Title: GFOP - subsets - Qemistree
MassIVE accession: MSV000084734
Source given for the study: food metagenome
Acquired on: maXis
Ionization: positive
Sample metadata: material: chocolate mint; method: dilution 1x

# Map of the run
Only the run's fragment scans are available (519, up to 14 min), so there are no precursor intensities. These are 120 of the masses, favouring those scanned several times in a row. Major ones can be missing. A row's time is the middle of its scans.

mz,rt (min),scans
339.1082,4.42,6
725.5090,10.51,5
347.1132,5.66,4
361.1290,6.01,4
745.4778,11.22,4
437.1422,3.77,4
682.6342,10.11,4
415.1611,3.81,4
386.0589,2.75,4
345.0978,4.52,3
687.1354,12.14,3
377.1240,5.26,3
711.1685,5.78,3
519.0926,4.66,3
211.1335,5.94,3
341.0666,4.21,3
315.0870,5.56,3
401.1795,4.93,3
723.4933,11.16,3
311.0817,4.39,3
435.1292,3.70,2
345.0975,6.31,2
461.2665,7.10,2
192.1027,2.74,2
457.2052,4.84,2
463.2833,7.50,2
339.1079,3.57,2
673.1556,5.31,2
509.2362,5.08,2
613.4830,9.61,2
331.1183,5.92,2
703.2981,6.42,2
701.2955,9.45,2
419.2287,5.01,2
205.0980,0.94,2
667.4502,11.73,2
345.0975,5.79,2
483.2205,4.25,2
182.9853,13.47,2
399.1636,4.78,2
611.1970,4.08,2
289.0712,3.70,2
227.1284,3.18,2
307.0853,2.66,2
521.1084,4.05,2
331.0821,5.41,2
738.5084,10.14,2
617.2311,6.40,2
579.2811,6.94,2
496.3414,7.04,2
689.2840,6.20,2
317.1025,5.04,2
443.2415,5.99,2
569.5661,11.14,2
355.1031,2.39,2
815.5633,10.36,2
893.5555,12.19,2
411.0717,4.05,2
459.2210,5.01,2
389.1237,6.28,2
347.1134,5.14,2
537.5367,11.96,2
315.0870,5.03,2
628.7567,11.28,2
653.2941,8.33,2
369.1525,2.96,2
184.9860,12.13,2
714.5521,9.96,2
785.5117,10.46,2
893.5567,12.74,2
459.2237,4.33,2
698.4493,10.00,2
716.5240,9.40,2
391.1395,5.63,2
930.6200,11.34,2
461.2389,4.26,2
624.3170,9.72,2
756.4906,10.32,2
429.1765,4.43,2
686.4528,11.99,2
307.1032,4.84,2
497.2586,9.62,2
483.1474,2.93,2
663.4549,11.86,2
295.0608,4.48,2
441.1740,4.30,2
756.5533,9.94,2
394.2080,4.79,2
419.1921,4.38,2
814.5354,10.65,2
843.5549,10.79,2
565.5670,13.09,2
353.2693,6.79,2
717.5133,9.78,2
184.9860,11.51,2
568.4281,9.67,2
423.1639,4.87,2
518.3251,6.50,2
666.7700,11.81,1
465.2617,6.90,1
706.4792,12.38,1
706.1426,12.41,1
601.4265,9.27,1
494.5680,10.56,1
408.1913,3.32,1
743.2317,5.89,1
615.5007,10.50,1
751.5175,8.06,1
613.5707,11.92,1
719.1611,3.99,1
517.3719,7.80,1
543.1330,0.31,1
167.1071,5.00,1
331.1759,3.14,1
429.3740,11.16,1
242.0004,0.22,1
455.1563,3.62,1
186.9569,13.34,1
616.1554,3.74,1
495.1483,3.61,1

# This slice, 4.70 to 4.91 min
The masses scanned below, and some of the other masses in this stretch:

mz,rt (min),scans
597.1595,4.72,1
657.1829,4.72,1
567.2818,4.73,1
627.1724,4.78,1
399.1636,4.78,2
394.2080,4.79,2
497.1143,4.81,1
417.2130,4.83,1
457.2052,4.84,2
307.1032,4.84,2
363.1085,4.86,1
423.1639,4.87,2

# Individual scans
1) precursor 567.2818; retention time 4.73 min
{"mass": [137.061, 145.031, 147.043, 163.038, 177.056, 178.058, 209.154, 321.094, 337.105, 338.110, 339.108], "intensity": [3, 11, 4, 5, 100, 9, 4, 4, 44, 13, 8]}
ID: Best ion formula, uncertain: C29H43O11+.

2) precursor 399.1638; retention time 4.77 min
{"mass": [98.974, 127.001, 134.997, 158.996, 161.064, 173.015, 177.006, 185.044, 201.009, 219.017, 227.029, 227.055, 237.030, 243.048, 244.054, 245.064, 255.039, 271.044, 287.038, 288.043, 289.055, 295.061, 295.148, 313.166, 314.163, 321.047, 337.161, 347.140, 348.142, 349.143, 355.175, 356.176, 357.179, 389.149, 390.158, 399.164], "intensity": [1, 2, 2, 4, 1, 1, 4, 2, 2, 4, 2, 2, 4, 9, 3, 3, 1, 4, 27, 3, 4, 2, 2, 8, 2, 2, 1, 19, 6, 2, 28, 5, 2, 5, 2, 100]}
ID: Likely formula C17H28O9 ([M+Na]+, ion C17H28NaO9+).

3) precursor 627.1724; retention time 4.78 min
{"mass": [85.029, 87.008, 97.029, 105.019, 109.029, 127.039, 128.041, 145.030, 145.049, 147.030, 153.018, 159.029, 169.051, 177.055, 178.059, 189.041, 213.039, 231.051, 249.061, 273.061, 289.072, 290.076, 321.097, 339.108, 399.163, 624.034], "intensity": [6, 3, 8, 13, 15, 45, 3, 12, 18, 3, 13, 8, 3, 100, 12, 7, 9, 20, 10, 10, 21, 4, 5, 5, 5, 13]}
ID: Best ion formula, uncertain: C31H31O14+.
Structure candidates for C31H30O14 [M+H]+, most likely first: COc1cc(C=CC(=O)OCC2OC(OC3C(=O)c4c(O)cc(O)cc4OC3c3ccc(O)cc3)C(O)C(O)C2O)ccc1O (0.08) | COc1ccc(C=CC(=O)OCC2OC(Oc3cc(O)c4c(c3)OC(c3ccc(O)c(O)c3)CC4=O)C(O)C(O)C2O)cc1O (0.07) | COc1cc(C=CC(=O)OCC2OC(Oc3cc(O)c4c(c3)OC(c3ccc(O)c(O)c3)CC4=O)C(O)C(O)C2O)ccc1O (0.06) | COc1cc(C=CC(=O)OC2C(Oc3ccc(O)cc3C3CC(=O)c4c(O)cc(O)cc4O3)OC(CO)C(O)C2O)ccc1O (0.03) | something else (0.76)

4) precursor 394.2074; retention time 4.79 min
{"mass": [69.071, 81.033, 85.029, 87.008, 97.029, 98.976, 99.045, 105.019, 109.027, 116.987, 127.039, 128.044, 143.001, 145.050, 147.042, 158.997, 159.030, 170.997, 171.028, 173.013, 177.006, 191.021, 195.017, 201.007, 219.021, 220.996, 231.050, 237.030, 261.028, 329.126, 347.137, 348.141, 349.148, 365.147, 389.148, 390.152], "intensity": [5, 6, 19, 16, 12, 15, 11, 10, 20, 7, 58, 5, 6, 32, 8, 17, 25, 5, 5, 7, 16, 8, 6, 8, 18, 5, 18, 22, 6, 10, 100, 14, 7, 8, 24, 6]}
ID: Appears at about the same time as scan 2, and together they fit one molecule, C17H28O9, as [M+Na]+ there and [M+NH4]+ here. The ion is then C17H32NO9+.

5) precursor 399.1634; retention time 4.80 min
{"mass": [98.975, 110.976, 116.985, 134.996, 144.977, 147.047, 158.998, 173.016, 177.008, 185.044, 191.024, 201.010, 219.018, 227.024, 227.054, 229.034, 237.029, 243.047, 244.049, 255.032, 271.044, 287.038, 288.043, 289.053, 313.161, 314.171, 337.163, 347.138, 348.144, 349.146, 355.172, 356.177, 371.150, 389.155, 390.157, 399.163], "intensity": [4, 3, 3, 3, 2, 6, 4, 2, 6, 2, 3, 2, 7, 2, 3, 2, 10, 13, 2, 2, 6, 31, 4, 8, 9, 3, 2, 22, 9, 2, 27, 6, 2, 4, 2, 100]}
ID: Likely formula C17H28O9 ([M+Na]+, ion C17H28NaO9+).

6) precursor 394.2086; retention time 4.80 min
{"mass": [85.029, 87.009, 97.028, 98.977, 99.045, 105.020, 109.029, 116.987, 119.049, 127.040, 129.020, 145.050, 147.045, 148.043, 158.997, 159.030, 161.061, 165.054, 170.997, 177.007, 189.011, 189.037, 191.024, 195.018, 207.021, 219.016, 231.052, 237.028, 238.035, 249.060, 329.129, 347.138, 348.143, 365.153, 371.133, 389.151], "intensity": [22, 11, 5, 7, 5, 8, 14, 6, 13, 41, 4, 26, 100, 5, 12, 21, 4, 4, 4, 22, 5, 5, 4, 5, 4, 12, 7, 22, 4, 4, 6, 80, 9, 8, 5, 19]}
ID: Elutes with scan 2, and the two masses fit one molecule, C17H28O9, as [M+Na]+ there and [M+NH4]+ here. That would make the ion C17H32NO9+.

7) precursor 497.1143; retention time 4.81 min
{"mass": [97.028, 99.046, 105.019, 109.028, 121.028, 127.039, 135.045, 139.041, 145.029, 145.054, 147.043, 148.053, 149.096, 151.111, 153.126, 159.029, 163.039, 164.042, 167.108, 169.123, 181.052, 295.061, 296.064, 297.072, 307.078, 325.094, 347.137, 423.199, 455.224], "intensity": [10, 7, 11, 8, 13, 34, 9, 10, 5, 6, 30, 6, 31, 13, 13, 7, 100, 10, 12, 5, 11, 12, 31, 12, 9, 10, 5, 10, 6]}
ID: Fragments with one fitting formula: 149.096 C10H13O+, 97.028 C5H5O2+.

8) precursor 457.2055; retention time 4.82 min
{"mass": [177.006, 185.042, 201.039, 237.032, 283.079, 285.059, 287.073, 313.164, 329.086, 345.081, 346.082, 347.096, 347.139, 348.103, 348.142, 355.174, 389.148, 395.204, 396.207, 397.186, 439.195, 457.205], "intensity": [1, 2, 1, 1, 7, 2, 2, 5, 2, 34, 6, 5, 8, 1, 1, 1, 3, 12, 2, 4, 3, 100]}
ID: Likely formula C20H34O10 ([M+Na]+, ion C20H34NaO10+).
Structure candidates for C20H34O10 [M+Na]+, most likely first: C=CC(CCCCC)OC1OC(COC(=O)CC(C)(O)CC(=O)O)C(O)C(O)C1O (in silico) (0.15) | something else (0.85)

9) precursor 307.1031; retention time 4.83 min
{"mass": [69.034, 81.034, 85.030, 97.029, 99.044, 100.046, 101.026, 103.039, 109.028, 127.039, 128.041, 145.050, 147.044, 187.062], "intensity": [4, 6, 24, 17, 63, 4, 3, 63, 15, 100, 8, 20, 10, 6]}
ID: Ion formula C12H19O9+; adduct and structure open.

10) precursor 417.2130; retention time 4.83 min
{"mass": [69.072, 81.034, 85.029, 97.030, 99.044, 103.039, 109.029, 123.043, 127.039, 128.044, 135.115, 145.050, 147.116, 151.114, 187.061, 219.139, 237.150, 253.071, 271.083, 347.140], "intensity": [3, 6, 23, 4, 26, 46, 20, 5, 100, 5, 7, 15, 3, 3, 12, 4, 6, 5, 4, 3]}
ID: Ion formula C20H33O9+; adduct and structure open.

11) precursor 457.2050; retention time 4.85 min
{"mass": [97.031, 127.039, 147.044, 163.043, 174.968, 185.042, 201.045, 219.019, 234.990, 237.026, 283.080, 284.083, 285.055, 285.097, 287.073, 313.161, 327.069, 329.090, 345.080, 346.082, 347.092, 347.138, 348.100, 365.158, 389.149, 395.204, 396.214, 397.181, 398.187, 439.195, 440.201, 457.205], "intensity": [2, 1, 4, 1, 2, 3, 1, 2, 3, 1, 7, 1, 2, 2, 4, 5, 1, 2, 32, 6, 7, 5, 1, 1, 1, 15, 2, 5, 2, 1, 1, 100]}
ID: Likely formula C20H34O10 ([M+Na]+, ion C20H34NaO10+).
Structure candidates for C20H34O10 [M+Na]+, most likely first: C=CC(CCCCC)OC1OC(COC(=O)CC(C)(O)CC(=O)O)C(O)C(O)C1O (in silico) (0.15) | something else (0.85)

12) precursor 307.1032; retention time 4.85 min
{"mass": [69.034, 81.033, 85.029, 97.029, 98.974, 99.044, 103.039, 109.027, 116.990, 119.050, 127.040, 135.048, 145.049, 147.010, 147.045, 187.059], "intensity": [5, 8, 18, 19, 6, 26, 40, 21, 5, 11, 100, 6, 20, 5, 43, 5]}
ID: Ion formula C12H19O9+; adduct and structure open.

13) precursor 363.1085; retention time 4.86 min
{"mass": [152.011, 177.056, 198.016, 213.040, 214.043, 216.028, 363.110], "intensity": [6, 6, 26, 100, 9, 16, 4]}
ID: Likely formula C18H18O8 ([M+H]+, ion C18H19O8+). Class: Flavonoids.
Structure candidates for C18H18O8 [M+H]+, most likely first: COc1cc(C2CC(=O)c3c(O)c(OC)c(O)c(OC)c3O2)ccc1O (in silico) (0.08) | COc1ccc(O)cc1C1CC(=O)c2c(O)c(OC)c(O)c(OC)c2O1 (0.05) | COc1ccc(C2CC(=O)c3c(OC)c(O)c(OC)c(O)c3O2)cc1O (0.04) | something else (0.83)

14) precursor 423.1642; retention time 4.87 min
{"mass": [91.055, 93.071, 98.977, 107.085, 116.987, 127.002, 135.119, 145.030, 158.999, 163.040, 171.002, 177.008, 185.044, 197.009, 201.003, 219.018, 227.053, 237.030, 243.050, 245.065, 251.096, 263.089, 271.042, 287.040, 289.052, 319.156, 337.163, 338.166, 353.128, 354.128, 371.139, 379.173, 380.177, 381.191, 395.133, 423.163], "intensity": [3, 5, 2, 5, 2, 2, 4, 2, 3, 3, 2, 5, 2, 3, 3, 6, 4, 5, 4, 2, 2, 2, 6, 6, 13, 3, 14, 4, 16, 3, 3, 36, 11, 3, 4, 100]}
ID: Likely formula C19H28O9 ([M+Na]+, ion C19H28NaO9+). Class: Prenol lipids.

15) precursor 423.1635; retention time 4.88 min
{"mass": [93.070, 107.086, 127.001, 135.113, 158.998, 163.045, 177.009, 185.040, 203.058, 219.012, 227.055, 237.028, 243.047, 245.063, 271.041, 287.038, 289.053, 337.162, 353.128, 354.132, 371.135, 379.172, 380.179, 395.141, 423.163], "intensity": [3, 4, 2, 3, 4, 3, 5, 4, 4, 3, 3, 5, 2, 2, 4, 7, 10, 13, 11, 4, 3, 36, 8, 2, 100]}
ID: Likely formula C19H28O9 ([M+Na]+, ion C19H28NaO9+). Class: Prenol lipids.

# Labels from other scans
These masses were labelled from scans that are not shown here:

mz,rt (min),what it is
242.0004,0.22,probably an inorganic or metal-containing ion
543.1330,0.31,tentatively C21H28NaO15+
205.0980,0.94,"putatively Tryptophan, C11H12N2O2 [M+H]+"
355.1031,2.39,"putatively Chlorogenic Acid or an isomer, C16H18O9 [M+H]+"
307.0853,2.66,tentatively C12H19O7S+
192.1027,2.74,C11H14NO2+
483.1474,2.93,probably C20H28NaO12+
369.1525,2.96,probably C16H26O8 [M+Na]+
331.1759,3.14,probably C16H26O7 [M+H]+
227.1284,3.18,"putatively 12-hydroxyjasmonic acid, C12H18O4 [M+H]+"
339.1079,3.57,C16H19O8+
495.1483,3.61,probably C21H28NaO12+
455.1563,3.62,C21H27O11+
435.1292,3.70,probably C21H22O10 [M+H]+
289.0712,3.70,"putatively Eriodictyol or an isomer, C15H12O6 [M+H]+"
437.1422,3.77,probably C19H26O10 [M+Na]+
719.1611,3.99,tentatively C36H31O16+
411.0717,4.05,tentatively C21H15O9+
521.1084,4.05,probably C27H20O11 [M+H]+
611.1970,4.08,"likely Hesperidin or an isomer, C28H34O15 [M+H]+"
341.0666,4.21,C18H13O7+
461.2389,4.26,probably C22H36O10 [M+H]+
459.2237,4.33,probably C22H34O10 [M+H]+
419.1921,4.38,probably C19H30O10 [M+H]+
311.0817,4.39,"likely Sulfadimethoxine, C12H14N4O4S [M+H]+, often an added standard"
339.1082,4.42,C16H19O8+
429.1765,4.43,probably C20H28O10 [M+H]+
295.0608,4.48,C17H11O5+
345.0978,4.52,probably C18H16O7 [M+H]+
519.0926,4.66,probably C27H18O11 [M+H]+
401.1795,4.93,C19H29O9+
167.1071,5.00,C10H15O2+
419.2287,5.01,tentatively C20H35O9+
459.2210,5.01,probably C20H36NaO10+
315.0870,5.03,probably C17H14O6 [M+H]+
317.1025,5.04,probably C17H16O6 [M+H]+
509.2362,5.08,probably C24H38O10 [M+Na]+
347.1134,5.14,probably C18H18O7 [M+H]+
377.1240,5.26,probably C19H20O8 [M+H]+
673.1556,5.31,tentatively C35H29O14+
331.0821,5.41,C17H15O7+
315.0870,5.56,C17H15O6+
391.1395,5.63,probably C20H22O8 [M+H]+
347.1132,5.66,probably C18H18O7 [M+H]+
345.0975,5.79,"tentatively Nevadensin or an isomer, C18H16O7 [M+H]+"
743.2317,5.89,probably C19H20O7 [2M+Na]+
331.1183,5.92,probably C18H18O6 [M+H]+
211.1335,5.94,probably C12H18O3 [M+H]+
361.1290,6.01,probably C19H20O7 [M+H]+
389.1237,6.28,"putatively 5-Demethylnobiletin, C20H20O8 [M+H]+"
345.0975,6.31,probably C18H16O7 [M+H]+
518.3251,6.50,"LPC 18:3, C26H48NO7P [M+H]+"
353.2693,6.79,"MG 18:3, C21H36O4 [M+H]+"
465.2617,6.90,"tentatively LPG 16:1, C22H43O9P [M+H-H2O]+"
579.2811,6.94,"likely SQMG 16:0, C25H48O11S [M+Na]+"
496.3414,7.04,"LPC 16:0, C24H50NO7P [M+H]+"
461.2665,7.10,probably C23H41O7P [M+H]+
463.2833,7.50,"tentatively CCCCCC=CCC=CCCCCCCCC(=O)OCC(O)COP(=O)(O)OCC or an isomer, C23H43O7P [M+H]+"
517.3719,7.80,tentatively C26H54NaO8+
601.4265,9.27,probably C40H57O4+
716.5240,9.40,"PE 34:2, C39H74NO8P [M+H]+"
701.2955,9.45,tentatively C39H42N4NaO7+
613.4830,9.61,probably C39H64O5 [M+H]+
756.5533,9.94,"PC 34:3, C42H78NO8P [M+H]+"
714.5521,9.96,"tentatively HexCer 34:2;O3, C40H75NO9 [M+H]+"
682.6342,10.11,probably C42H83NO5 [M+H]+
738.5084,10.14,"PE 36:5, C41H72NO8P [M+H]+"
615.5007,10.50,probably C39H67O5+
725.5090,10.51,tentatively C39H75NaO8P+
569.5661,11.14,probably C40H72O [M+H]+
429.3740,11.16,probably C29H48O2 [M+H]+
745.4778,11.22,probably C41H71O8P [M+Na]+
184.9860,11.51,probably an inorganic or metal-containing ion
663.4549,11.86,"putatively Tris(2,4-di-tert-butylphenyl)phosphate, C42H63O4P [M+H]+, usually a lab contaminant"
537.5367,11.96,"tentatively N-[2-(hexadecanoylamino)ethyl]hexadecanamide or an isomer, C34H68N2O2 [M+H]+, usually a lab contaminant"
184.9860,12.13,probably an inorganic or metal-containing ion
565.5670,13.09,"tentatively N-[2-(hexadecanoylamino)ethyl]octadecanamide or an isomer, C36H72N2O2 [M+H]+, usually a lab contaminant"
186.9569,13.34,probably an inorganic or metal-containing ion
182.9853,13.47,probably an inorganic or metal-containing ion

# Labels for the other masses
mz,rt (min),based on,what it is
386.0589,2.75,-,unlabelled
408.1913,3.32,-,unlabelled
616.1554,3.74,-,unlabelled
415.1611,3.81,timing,probably [M+H]+ of the molecule that gives 437.1422 (C19H26O10)
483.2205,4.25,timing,probably [M+Na]+ of the molecule that gives 461.2389 (C22H36O10)
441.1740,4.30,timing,probably [M+Na]+ of the molecule that gives 419.1921 (C19H30O10)
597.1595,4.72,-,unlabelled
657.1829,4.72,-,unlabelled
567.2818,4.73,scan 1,tentatively C29H43O11+
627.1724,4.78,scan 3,tentatively C31H31O14+
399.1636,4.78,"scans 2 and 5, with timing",probably [M+Na]+ of the molecule that gives 394.2080 (C17H28O9)
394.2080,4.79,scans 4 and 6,probably C17H28O9 [M+NH4]+ (the spectrum may be mixed)
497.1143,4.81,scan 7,unlabelled
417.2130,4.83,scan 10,C20H33O9+
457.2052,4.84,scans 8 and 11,probably C20H34O10 [M+Na]+
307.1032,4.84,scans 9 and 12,C12H19O9+
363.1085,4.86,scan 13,probably C18H18O8 [M+H]+
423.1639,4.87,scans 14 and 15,probably C19H28O9 [M+Na]+
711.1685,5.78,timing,probably [2M+Na]+ of the molecule that gives 345.0975 (tentatively Nevadensin or an isomer)
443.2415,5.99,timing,probably [2M+Na]+ of the molecule that gives 211.1335 (C12H18O3)
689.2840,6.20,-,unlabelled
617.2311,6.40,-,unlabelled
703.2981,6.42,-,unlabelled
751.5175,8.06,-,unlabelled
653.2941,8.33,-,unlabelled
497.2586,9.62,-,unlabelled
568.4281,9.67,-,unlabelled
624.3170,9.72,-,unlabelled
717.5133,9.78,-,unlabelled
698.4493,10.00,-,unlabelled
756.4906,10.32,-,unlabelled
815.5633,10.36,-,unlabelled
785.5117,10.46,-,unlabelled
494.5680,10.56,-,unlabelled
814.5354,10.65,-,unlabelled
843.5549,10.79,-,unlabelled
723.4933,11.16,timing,probably [M+H]+ of the molecule that gives 745.4778 (C41H71O8P)
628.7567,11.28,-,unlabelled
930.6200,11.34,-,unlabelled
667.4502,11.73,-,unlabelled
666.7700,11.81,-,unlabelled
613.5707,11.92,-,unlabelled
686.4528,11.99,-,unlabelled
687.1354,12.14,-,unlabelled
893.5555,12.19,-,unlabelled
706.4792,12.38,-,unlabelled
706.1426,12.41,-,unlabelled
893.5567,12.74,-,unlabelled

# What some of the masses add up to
- At 3.77 min, 2 masses probably come from one molecule, C19H26O10: 437.1422 [M+Na]+ and 415.1611 [M+H]+.
- At 4.26 min, 2 masses probably come from one molecule, C22H36O10: 461.2389 [M+H]+ and 483.2205 [M+Na]+.
- At 4.38 min, 2 masses probably come from one molecule, C19H30O10: 419.1921 [M+H]+ and 441.1740 [M+Na]+.
- At 4.79 min, 2 masses probably come from one molecule, C17H28O9: 394.2080 [M+NH4]+ and 399.1636 [M+Na]+.
- At 5.79 min, 2 masses probably come from one molecule, tentatively Nevadensin or an isomer (C18H16O7): 345.0975 [M+H]+ and 711.1685 [2M+Na]+.
- At 5.94 min, 2 masses probably come from one molecule, C12H18O3: 211.1335 [M+H]+ and 443.2415 [2M+Na]+.
- At 11.22 min, 2 masses probably come from one molecule, C41H71O8P: 745.4778 [M+Na]+ and 723.4933 [M+H]+.